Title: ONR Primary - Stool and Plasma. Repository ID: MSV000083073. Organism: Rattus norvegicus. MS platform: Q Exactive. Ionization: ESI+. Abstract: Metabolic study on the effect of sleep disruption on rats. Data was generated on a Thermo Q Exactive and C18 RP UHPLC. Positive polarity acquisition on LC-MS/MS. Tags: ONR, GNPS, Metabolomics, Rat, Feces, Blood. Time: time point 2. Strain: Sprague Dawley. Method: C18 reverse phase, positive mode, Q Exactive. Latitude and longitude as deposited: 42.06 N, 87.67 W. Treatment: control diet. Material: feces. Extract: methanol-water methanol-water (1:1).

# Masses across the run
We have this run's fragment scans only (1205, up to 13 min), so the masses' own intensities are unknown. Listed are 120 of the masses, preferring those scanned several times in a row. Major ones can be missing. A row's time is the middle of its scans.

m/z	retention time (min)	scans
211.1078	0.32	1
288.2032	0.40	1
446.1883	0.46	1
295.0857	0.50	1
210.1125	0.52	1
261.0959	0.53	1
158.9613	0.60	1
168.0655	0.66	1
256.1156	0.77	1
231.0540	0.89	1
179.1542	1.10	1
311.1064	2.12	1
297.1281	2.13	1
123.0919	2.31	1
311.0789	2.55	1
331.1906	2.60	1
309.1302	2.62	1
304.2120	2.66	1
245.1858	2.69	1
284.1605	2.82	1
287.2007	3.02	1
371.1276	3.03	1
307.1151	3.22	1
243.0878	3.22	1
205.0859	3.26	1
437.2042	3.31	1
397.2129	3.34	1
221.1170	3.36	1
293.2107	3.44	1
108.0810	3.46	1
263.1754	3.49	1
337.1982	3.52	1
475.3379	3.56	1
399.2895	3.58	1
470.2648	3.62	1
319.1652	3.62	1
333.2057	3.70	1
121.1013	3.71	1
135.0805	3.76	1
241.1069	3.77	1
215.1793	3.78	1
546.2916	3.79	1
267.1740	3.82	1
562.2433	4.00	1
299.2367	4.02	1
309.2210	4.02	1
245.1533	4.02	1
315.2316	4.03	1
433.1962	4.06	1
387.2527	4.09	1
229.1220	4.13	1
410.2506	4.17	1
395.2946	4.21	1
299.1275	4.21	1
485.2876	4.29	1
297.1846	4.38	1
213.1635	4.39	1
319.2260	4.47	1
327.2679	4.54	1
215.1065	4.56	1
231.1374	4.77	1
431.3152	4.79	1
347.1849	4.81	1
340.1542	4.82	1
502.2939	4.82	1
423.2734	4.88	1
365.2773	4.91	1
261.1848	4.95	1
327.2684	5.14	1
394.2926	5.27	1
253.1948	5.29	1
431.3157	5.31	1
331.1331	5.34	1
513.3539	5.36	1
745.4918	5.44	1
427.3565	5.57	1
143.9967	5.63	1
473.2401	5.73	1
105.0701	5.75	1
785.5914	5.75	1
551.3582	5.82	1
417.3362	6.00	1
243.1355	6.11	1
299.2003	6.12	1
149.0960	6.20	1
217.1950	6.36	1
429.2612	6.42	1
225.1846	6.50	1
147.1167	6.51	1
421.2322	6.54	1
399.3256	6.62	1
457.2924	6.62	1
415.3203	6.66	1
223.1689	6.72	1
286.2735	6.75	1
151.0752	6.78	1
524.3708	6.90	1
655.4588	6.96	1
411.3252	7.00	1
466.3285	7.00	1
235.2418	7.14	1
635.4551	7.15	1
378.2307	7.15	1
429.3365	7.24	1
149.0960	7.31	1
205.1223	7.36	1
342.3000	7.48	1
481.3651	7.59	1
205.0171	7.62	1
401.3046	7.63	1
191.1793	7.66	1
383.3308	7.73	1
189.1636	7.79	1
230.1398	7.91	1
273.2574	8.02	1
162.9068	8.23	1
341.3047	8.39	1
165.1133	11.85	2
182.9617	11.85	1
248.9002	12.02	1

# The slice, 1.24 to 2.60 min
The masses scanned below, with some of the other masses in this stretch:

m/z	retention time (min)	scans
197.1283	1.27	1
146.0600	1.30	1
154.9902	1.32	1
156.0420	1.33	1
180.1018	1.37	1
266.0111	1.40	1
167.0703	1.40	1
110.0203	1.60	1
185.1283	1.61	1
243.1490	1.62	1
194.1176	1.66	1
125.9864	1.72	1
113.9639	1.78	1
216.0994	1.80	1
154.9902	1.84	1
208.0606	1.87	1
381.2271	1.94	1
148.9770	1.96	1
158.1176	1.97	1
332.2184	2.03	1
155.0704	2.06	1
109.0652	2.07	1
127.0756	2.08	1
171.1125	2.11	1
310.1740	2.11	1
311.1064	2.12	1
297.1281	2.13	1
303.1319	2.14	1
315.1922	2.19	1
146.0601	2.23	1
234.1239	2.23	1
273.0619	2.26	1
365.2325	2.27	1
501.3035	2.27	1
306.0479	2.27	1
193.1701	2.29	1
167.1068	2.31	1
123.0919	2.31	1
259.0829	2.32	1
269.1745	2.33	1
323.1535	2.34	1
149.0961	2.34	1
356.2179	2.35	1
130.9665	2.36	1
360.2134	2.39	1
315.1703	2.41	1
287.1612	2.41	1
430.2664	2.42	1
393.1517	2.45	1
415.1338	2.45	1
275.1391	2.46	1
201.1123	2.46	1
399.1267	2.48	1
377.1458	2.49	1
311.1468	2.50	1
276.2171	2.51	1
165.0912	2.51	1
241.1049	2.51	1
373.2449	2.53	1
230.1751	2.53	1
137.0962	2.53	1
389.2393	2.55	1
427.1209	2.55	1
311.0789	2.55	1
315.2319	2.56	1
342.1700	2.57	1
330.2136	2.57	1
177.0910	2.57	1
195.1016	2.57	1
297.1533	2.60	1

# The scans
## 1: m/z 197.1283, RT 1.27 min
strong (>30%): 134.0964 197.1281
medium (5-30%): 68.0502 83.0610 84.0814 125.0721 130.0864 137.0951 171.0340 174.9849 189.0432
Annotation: Tentatively alpha-Amino-1H-pyrrole-1-hexanoic acid, NC(CCCCn1cccc1)C(=O)O (C10H16N2O2, [M+H]+). Likely class: Carboxylic acids and derivatives.
Annotated peaks: m/z 68.0502 C4H6N+ loss of C6H11NO2; m/z 83.0610 C4H7N2+ loss of C6H10O2; m/z 84.0814 C5H10N+ loss of C5H7NO2; m/z 125.0721 C6H9N2O+ loss of C4H8O; m/z 130.0864 C6H12NO2+ loss of C4H5N; m/z 134.0964 C9H12N+ loss of CH5NO2; m/z 197.1281 precursor
Ranked candidates for C10H16N2O2 [M+H]+: 70% alpha-Amino-1H-pyrrole-1-hexanoic acid, NC(CCCCn1cccc1)C(=O)O; 30% something else

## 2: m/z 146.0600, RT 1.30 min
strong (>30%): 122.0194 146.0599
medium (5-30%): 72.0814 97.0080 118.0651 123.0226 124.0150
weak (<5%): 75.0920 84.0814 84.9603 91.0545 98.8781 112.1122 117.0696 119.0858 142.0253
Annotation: Ion formula C9H8NO+; adduct and structure open. Much of the strong signal is not assigned to this ion.

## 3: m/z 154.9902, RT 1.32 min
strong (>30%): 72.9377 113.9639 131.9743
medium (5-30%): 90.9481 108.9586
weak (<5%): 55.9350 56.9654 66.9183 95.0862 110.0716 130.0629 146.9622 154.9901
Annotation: Likely inorganic or metal-containing ion.

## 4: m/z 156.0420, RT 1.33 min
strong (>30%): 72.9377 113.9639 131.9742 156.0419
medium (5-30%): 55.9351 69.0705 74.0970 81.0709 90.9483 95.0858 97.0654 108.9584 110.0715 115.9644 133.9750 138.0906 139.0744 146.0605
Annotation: Best ion formula, uncertain: C8H7NNaO+. This ion alone may not settle the call. Much of the strong signal is not assigned to this ion.

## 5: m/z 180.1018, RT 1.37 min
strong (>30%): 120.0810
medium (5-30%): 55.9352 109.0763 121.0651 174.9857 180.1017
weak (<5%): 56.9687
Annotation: Tentatively Methyl l-phenylalaninate, COC(=O)C(N)Cc1ccccc1 (C10H13NO2, [M+H]+).
Annotated peaks: m/z 120.0810 C8H10N+ loss of C2H4O2; m/z 121.0651 C8H9O+ loss of C2H5NO; m/z 180.1017 precursor
Ranked candidates for C10H13NO2 [M+H]+: 59% Methyl l-phenylalaninate, COC(=O)C(N)Cc1ccccc1; 41% something else

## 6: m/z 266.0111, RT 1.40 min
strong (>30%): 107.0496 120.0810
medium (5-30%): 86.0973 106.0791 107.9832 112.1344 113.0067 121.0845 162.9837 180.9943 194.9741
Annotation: Small ions: 107.0496 C7H7O+.

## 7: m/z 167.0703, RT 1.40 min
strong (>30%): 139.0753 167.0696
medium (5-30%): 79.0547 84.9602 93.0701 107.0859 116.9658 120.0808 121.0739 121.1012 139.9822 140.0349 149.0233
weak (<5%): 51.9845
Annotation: Tentative formulas, best first: C9H11O3+, score 0.72. Top candidate: [M+H]+ of C9H10O3. If C9H11O3+: peaks explained: 139.0753 C8H11O2+, 93.0701 C7H9+, 79.0547 C6H7+. Precursor loses CO to 139.0753.

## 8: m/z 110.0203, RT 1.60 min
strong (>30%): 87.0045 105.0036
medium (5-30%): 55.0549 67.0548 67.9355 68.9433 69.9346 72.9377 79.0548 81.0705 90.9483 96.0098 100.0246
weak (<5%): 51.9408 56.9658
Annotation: Likely inorganic or metal-containing ion. This scan alone may not settle the call.

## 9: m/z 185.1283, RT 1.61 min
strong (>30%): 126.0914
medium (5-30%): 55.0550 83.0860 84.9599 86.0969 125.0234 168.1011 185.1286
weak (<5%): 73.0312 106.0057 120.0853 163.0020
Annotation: Likely formula C9H16N2O2 ([M+H]+, ion C9H17N2O2+).
Annotated peaks: m/z 55.0550 C4H7+ loss of C5H10N2O2; m/z 83.0860 C6H11+ loss of C3H6N2O2; m/z 86.0969 C5H12N+ loss of C4H5NO2; m/z 126.0914 C7H12NO+ loss of C2H5NO; m/z 185.1286 precursor

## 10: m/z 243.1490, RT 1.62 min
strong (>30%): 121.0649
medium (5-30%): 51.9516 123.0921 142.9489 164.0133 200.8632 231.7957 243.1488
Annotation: Likely formula C15H18N2O ([M+H]+, ion C15H19N2O+).
Annotated peaks: m/z 121.0649 C8H9O+ loss of C7H10N2; m/z 123.0921 C7H11N2+ loss of C8H8O; m/z 243.1488 precursor
Ranked candidates for C15H18N2O [M+H]+: 11% N-[(4-methoxyphenyl)methyl]-2-pyridin-4-ylethanamine, COc1ccc(CNCCc2ccncc2)cc1; 9% N-[(4-methoxyphenyl)methyl]-2-pyridin-2-ylethanamine, COc1ccc(CNCCc2ccccn2)cc1; 80% something else

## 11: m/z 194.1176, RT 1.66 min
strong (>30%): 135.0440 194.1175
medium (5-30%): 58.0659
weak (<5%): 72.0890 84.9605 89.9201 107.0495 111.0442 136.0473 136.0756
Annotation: Tentatively (4-carboxyphenyl)methyl-trimethylazanium, C[N+](C)(C)Cc1ccc(C(=O)O)cc1 (C11H16NO2, [M]+).
Annotated peaks: m/z 58.0659 C3H8N+ loss of C8H8O2; m/z 135.0440 C8H7O2+ loss of C3H9N; m/z 136.0756 C8H10NO+ loss of C3H6O; m/z 194.1175 precursor
Ranked candidates for C11H16NO2 [M]+: 57% (4-carboxyphenyl)methyl-trimethylazanium, C[N+](C)(C)Cc1ccc(C(=O)O)cc1; 6% (3-carboxyphenyl)methyl-trimethylazanium, C[N+](C)(C)Cc1cccc(C(=O)O)c1; 37% something else

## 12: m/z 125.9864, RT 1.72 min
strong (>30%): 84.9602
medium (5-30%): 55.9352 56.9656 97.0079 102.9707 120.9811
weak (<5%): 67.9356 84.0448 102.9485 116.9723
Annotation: Reads as calcium adduct ion (CaC3H4NO2+).

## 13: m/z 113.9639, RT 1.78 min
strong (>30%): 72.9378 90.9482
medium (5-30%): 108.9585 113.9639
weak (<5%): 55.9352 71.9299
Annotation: Reads as iron adduct ion (FeC2H4NO+).

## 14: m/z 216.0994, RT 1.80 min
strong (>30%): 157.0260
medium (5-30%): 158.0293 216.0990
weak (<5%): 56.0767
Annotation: Best ion formula, uncertain: C11H15NNaO2+.
Annotated peaks: m/z 157.0260 C8H6NaO2+ loss of C3H9N; m/z 216.0990 precursor

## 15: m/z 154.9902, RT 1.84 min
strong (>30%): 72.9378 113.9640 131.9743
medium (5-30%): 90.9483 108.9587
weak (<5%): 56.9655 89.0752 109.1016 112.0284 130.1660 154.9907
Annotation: Likely inorganic or metal-containing ion.

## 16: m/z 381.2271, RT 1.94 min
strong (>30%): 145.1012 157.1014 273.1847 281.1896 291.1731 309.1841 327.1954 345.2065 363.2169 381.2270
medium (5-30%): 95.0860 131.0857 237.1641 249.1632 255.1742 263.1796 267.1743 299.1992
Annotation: Likely formula C21H32O6 ([M+H]+, ion C21H33O6+).
Annotated peaks: m/z 95.0860 C7H11+; m/z 131.0857 C10H11+; m/z 145.1012 C11H13+; m/z 157.1014 C12H13+; m/z 237.1641 C18H21+; m/z 249.1632 C19H21+; m/z 255.1742 C18H23O+; m/z 263.1796 C20H23+; m/z 267.1743 C19H23O+; m/z 273.1847 C18H25O2+ loss of C3H8O4; m/z 281.1896 C20H25O+; m/z 327.1954 C21H27O3+ loss of 3 H2O; m/z 345.2065 C21H29O4+ loss of 2 H2O; m/z 363.2169 C21H31O5+ loss of H2O; m/z 381.2270 precursor

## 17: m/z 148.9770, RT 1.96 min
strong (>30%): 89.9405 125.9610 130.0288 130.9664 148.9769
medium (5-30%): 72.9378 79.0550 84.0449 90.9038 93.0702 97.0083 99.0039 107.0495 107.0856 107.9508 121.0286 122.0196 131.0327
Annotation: Likely inorganic or metal-containing ion.

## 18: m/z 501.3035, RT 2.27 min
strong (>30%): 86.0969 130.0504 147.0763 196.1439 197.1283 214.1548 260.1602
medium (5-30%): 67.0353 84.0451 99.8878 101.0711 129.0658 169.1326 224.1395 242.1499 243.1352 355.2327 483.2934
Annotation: Likely formula C22H40N6O7 ([M+H]+, ion C22H41N6O7+). Likely class: Polypeptides.
Annotated peaks: m/z 84.0451 C4H6NO+; m/z 86.0969 C5H12N+; m/z 101.0711 C4H9N2O+; m/z 129.0658 C5H9N2O2+; m/z 130.0504 C5H8NO3+; m/z 147.0763 C5H11N2O3+; m/z 196.1439 C10H18N3O+; m/z 197.1283 C10H17N2O2+; m/z 214.1548 C10H20N3O2+; m/z 224.1395 C11H18N3O2+; m/z 242.1499 C11H20N3O3+; m/z 260.1602 C11H22N3O4+; m/z 483.2934 C22H39N6O6+ loss of H2O
Ranked candidates for C22H40N6O7 [M+H]+: 11% CC(C)CC(NC(=O)C(N)CCC(N)=O)C(=O)NC(CC(C)C)C(=O)NC(CCC(N)=O)C(=O)O (in silico); 4% CCC(C)C(NC(=O)C(N)CCC(N)=O)C(=O)NC(CC(C)C)C(=O)NC(CCC(N)=O)C(=O)O (in silico); 85% something else

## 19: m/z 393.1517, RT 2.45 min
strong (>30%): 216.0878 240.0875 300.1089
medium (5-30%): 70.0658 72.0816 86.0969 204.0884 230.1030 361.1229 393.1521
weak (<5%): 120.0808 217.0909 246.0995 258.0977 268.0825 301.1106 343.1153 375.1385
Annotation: Tentatively COC(=O)NC(C(=O)OC)C(O)Cc1c(C)nc2n(C)c3nc[nH]c3c(=O)n12 (C16H20N6O6, [M+H]+).
Annotated peaks: m/z 70.0658 C4H8N+; m/z 72.0816 C4H10N+; m/z 86.0969 C5H12N+; m/z 120.0808 C8H10N+; m/z 204.0884 C9H10N5O+ loss of C7H11NO5; m/z 246.0995 C11H12N5O2+ loss of C5H9NO4; m/z 258.0977 C11H16NO6+ loss of C5H5N5; m/z 300.1089 C14H14N5O3+ loss of C2H7NO3; m/z 343.1153 C15H15N6O4+; m/z 393.1521 precursor
Ranked candidates for C16H20N6O6 [M+H]+: 65% COC(=O)NC(C(=O)OC)C(O)Cc1c(C)nc2n(C)c3nc[nH]c3c(=O)n12; 3% COC(=O)NC(CC(O)c1c(C)nc2n(C)c3nc[nH]c3c(=O)n12)C(=O)OC (in silico); 32% something else

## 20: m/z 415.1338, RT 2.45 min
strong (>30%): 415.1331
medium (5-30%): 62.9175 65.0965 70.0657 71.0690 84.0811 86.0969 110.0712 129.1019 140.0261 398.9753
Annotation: Appears at about the same time as scan 19, and the two masses fit one molecule, C16H20N6O6, as [M+H]+ there and [M+Na]+ here. Tentatively COC(=O)NC(C(=O)OC)C(O)Cc1c(C)nc2n(C)c3nc[nH]c3c(=O)n12 (C16H20N6O6, [M+Na]+). Likely class: Carboxylic acids and derivatives. This ion alone may not settle the call.
Annotated peaks: m/z 70.0657 C4H8N+; m/z 84.0811 C5H10N+; m/z 86.0969 C5H12N+; m/z 110.0712 C5H8N3+; m/z 129.1019 C6H13N2O+; m/z 415.1331 precursor

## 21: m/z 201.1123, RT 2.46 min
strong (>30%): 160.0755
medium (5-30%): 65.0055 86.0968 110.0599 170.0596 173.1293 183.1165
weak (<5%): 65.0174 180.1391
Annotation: Best ion formula, uncertain: C10H17O4+. This ion alone may not settle the call. Much of the strong signal is not assigned to this ion.

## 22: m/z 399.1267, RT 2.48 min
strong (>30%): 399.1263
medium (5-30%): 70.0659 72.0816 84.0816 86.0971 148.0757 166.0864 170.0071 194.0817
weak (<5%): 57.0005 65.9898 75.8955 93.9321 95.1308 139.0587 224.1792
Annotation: [M+Na]+ of C17H20N4O6, probably Riboflavin, Cc1cc2nc3c(=O)[nH]c(=O)nc-3n(CC(O)C(O)C(O)CO)c2cc1C. This scan alone may not settle the call.
Annotated peaks: m/z 70.0659 C4H8N+; m/z 72.0816 C4H10N+; m/z 84.0816 C5H10N+; m/z 86.0971 C5H12N+; m/z 148.0757 C9H10NO+; m/z 166.0864 C9H12NO2+; m/z 194.0817 C10H12NO3+; m/z 399.1263 precursor
Ranked candidates for C17H20N4O6 [M+Na]+: 77% Riboflavin, Cc1cc2nc3c(=O)[nH]c(=O)nc-3n(CC(O)C(O)C(O)CO)c2cc1C; 23% something else

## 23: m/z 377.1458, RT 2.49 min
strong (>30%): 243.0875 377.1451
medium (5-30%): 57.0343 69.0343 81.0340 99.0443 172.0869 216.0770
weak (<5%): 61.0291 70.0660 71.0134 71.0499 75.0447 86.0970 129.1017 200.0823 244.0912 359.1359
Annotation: Elutes with scan 22, and the two masses fit one molecule, C17H20N4O6, as [M+Na]+ there and [M+H]+ here. C17H20N4O6, seen as [M+H]+. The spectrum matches Riboflavin, Cc1cc2nc3c(O)nc(=O)nc-3n(CC(O)C(O)C(O)CO)c2cc1C (MSI level 2). Class: Organoheterocyclic compounds > Pteridines and derivatives.
Annotated peaks: m/z 57.0343 C3H5O+; m/z 61.0291 C2H5O2+; m/z 69.0343 C4H5O+; m/z 71.0134 C3H3O2+; m/z 71.0499 C4H7O+; m/z 75.0447 C3H7O2+; m/z 81.0340 C5H5O+; m/z 99.0443 C5H7O2+; m/z 172.0869 C10H10N3+; m/z 200.0823 C11H10N3O+ loss of C6H11NO5; m/z 216.0770 C11H10N3O2+ loss of C6H11NO4; m/z 359.1359 C17H19N4O5+ loss of H2O; m/z 377.1451 precursor

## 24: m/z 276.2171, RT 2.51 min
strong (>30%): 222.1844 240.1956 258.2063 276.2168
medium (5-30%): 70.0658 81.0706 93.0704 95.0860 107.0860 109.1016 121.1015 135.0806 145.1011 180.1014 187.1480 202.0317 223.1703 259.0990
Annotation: Likely formula C14H29NO4 ([M+H]+, ion C14H30NO4+).
Annotated peaks: m/z 70.0658 C4H8N+; m/z 81.0706 C6H9+; m/z 93.0704 C7H9+; m/z 95.0860 C7H11+; m/z 107.0860 C8H11+; m/z 109.1016 C8H13+; m/z 121.1015 C9H13+; m/z 135.0806 C9H11O+; m/z 145.1011 C11H13+; m/z 187.1480 C14H19+; m/z 223.1703 C14H23O2+ loss of 2 H2O + NH3; m/z 240.1956 C14H26NO2+ loss of 2 H2O; m/z 258.2063 C14H28NO3+ loss of H2O; m/z 276.2168 precursor

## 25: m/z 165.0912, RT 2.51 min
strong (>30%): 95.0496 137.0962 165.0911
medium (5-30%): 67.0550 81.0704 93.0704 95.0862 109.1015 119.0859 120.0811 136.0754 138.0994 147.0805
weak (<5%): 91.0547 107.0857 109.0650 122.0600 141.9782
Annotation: Tentative formulas, best first: C10H13O2+, score 0.91. If C10H13O2+: assigned ions: 147.0805 C10H11O+, 137.0962 C9H13O+, 119.0859 C9H11+, 109.1015 C8H13+, 95.0862 C7H11+, 95.0496 C6H7O+, 93.0704 C7H9+, 91.0547 C7H7+, 81.0704 C6H9+, 67.0550 C5H7+. Precursor loses CO to 137.0962.

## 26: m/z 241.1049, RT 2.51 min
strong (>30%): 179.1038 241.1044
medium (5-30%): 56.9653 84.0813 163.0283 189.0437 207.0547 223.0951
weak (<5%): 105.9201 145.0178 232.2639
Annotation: Precursor loses H2O to 223.0951. Small ions: 84.0813 C5H10N+. Often a marker: 84.0813 (lysine or pipecolate immonium); isomers are possible.

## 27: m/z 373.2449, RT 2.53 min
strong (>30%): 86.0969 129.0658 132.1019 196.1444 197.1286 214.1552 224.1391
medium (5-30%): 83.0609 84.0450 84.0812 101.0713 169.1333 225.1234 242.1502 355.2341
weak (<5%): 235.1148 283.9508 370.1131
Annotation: Likely formula C17H32N4O5 ([M+H]+, ion C17H33N4O5+).
Annotated peaks: m/z 83.0609 C4H7N2+; m/z 84.0450 C4H6NO+; m/z 84.0812 C5H10N+; m/z 86.0969 C5H12N+; m/z 101.0713 C4H9N2O+; m/z 129.0658 C5H9N2O2+; m/z 132.1019 C6H14NO2+; m/z 169.1333 C9H17N2O+; m/z 196.1444 C10H18N3O+ loss of C7H15NO4; m/z 197.1286 C10H17N2O2+ loss of C7H16N2O3; m/z 214.1552 C10H20N3O2+ loss of C7H13NO3; m/z 224.1391 C11H18N3O2+ loss of C6H15NO3; m/z 225.1234 C11H17N2O3+ loss of C6H16N2O2; m/z 242.1502 C11H20N3O3+ loss of C6H13NO2; m/z 355.2341 C17H31N4O4+ loss of H2O
Ranked candidates for C17H32N4O5 [M+H]+: 13% Gln-Ile-Leu, CCC(C)C(NC(=O)C(N)CCC(N)=O)C(=O)NC(CC(C)C)C(=O)O; 12% Gln-Leu-Leu, CC(C)CC(NC(=O)C(CC(C)C)NC(=O)C(N)CCC(N)=O)C(=O)O; 8% Gln-Leu-Ile, CCC(C)C(NC(=O)C(CC(C)C)NC(=O)C(N)CCC(N)=O)C(=O)O; 6% Gln-Ile-Ile, CCC(C)C(NC(=O)C(NC(=O)C(N)CCC(N)=O)C(C)CC)C(=O)O; 61% something else

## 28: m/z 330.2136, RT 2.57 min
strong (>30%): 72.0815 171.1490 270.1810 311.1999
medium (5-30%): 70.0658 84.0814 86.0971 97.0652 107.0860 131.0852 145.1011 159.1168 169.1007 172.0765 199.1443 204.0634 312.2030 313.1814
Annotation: Best ion formula, uncertain: C14H28N5O4+. The call may need more than this one scan.
Annotated peaks: m/z 70.0658 C4H8N+; m/z 72.0815 C4H10N+; m/z 84.0814 C5H10N+; m/z 86.0971 C5H12N+; m/z 97.0652 C6H9O+; m/z 107.0860 C8H11+; m/z 131.0852 C10H11+; m/z 145.1011 C11H13+; m/z 171.1490 C9H19N2O+ loss of C5H9N3O3; m/z 172.0765 C11H10NO+; m/z 199.1443 C10H19N2O2+ loss of C4H9N3O2; m/z 270.1810 C13H24N3O3+ loss of CH4N2O

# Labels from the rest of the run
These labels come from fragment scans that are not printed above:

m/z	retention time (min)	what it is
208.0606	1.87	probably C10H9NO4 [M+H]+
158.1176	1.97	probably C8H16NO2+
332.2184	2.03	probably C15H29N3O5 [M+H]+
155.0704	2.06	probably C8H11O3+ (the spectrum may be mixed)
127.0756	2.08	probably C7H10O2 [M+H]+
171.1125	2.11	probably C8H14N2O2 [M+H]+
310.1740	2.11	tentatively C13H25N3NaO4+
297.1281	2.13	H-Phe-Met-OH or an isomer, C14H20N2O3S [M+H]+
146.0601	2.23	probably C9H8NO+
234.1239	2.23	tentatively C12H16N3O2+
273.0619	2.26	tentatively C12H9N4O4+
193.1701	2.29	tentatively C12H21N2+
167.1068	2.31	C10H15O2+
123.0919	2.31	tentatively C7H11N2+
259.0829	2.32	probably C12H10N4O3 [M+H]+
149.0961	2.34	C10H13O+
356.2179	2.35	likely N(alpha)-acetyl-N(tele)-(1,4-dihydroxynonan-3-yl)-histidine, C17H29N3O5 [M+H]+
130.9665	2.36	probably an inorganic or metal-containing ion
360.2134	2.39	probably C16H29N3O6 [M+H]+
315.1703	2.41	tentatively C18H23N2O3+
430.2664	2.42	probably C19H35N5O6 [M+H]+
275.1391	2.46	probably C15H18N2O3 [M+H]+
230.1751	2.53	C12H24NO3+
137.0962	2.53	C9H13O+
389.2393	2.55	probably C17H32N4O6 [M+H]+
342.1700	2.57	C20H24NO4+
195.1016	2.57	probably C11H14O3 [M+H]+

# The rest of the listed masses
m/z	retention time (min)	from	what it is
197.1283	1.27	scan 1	tentatively alpha-Amino-1H-pyrrole-1-hexanoic acid, C10H16N2O2 [M+H]+
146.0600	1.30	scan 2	probably C9H8NO+ (the spectrum may be mixed)
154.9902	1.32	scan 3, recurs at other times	probably an inorganic or metal-containing ion (perhaps background, or a peak's tail)
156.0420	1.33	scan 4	tentatively C8H7NNaO+ (the spectrum may be mixed)
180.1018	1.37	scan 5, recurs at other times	tentatively Methyl l-phenylalaninate, C10H13NO2 [M+H]+ (perhaps background, or a peak's tail)
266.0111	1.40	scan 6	unknown
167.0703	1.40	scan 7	unknown
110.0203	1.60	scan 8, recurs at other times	probably an inorganic or metal-containing ion (perhaps background, or a peak's tail)
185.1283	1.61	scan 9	probably C9H16N2O2 [M+H]+
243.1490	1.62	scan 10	probably C15H18N2O [M+H]+
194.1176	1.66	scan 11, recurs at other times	tentatively (4-carboxyphenyl)methyl-trimethylazanium, C11H16NO2 [M]+, usually a lab contaminant (perhaps background, or a peak's tail)
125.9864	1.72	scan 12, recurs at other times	probably a calcium adduct ion (perhaps background, or a peak's tail)
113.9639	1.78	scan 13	probably an iron adduct ion
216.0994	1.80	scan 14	tentatively C11H15NNaO2+
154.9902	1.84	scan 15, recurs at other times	probably an inorganic or metal-containing ion (perhaps background, or a peak's tail)
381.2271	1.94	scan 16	probably C21H32O6 [M+H]+
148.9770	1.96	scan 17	probably an inorganic or metal-containing ion
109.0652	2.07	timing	probably [M+H-H2O]+ of the molecule that gives 127.0756 (C7H10O2)
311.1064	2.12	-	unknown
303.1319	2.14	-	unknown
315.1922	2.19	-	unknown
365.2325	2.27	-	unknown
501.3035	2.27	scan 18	probably C22H40N6O7 [M+H]+
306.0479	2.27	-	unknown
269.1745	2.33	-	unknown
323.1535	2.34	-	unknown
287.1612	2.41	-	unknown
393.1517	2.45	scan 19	tentatively COC(=O)NC(C(=O)OC)C(O)Cc1c(C)nc2n(C)c3nc[nH]c3c(=O)n12, C16H20N6O6 [M+H]+
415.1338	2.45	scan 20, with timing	probably [M+Na]+ of the molecule that gives 393.1517 (C16H20N6O6)
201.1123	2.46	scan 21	tentatively C10H17O4+ (the spectrum may be mixed)
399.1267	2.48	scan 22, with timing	probably [M+Na]+ of the molecule that gives 377.1458 (putatively Riboflavin)
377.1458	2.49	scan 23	putatively Riboflavin, C17H20N4O6 [M+H]+
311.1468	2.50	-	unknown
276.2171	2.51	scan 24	probably C14H29NO4 [M+H]+
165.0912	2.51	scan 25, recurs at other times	unknown (perhaps background, or a peak's tail)
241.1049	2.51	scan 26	unknown
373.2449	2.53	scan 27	probably C17H32N4O5 [M+H]+
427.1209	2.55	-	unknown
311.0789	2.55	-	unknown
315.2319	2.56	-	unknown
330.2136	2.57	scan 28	tentatively C14H28N5O4+
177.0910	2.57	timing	probably [M+H-H2O]+ of the molecule that gives 195.1016 (C11H14O3)
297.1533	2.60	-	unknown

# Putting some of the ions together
- At 2.08 min, 2 masses probably come from one molecule, C7H10O2: 127.0756 [M+H]+ and 109.0652 [M+H-H2O]+.
- At 2.45 min, 2 masses probably come from one molecule, tentatively COC(=O)NC(C(=O)OC)C(O)Cc1c(C)nc2n(C)c3nc[nH]c3c(=O)n12 (C16H20N6O6): 393.1517 [M+H]+ and 415.1338 [M+Na]+.
- At 2.49 min, 2 masses probably come from one molecule, putatively Riboflavin (C17H20N4O6): 377.1458 [M+H]+ and 399.1267 [M+Na]+.
- At 2.57 min, 2 masses probably come from one molecule, C11H14O3: 195.1016 [M+H]+ and 177.0910 [M+H-H2O]+.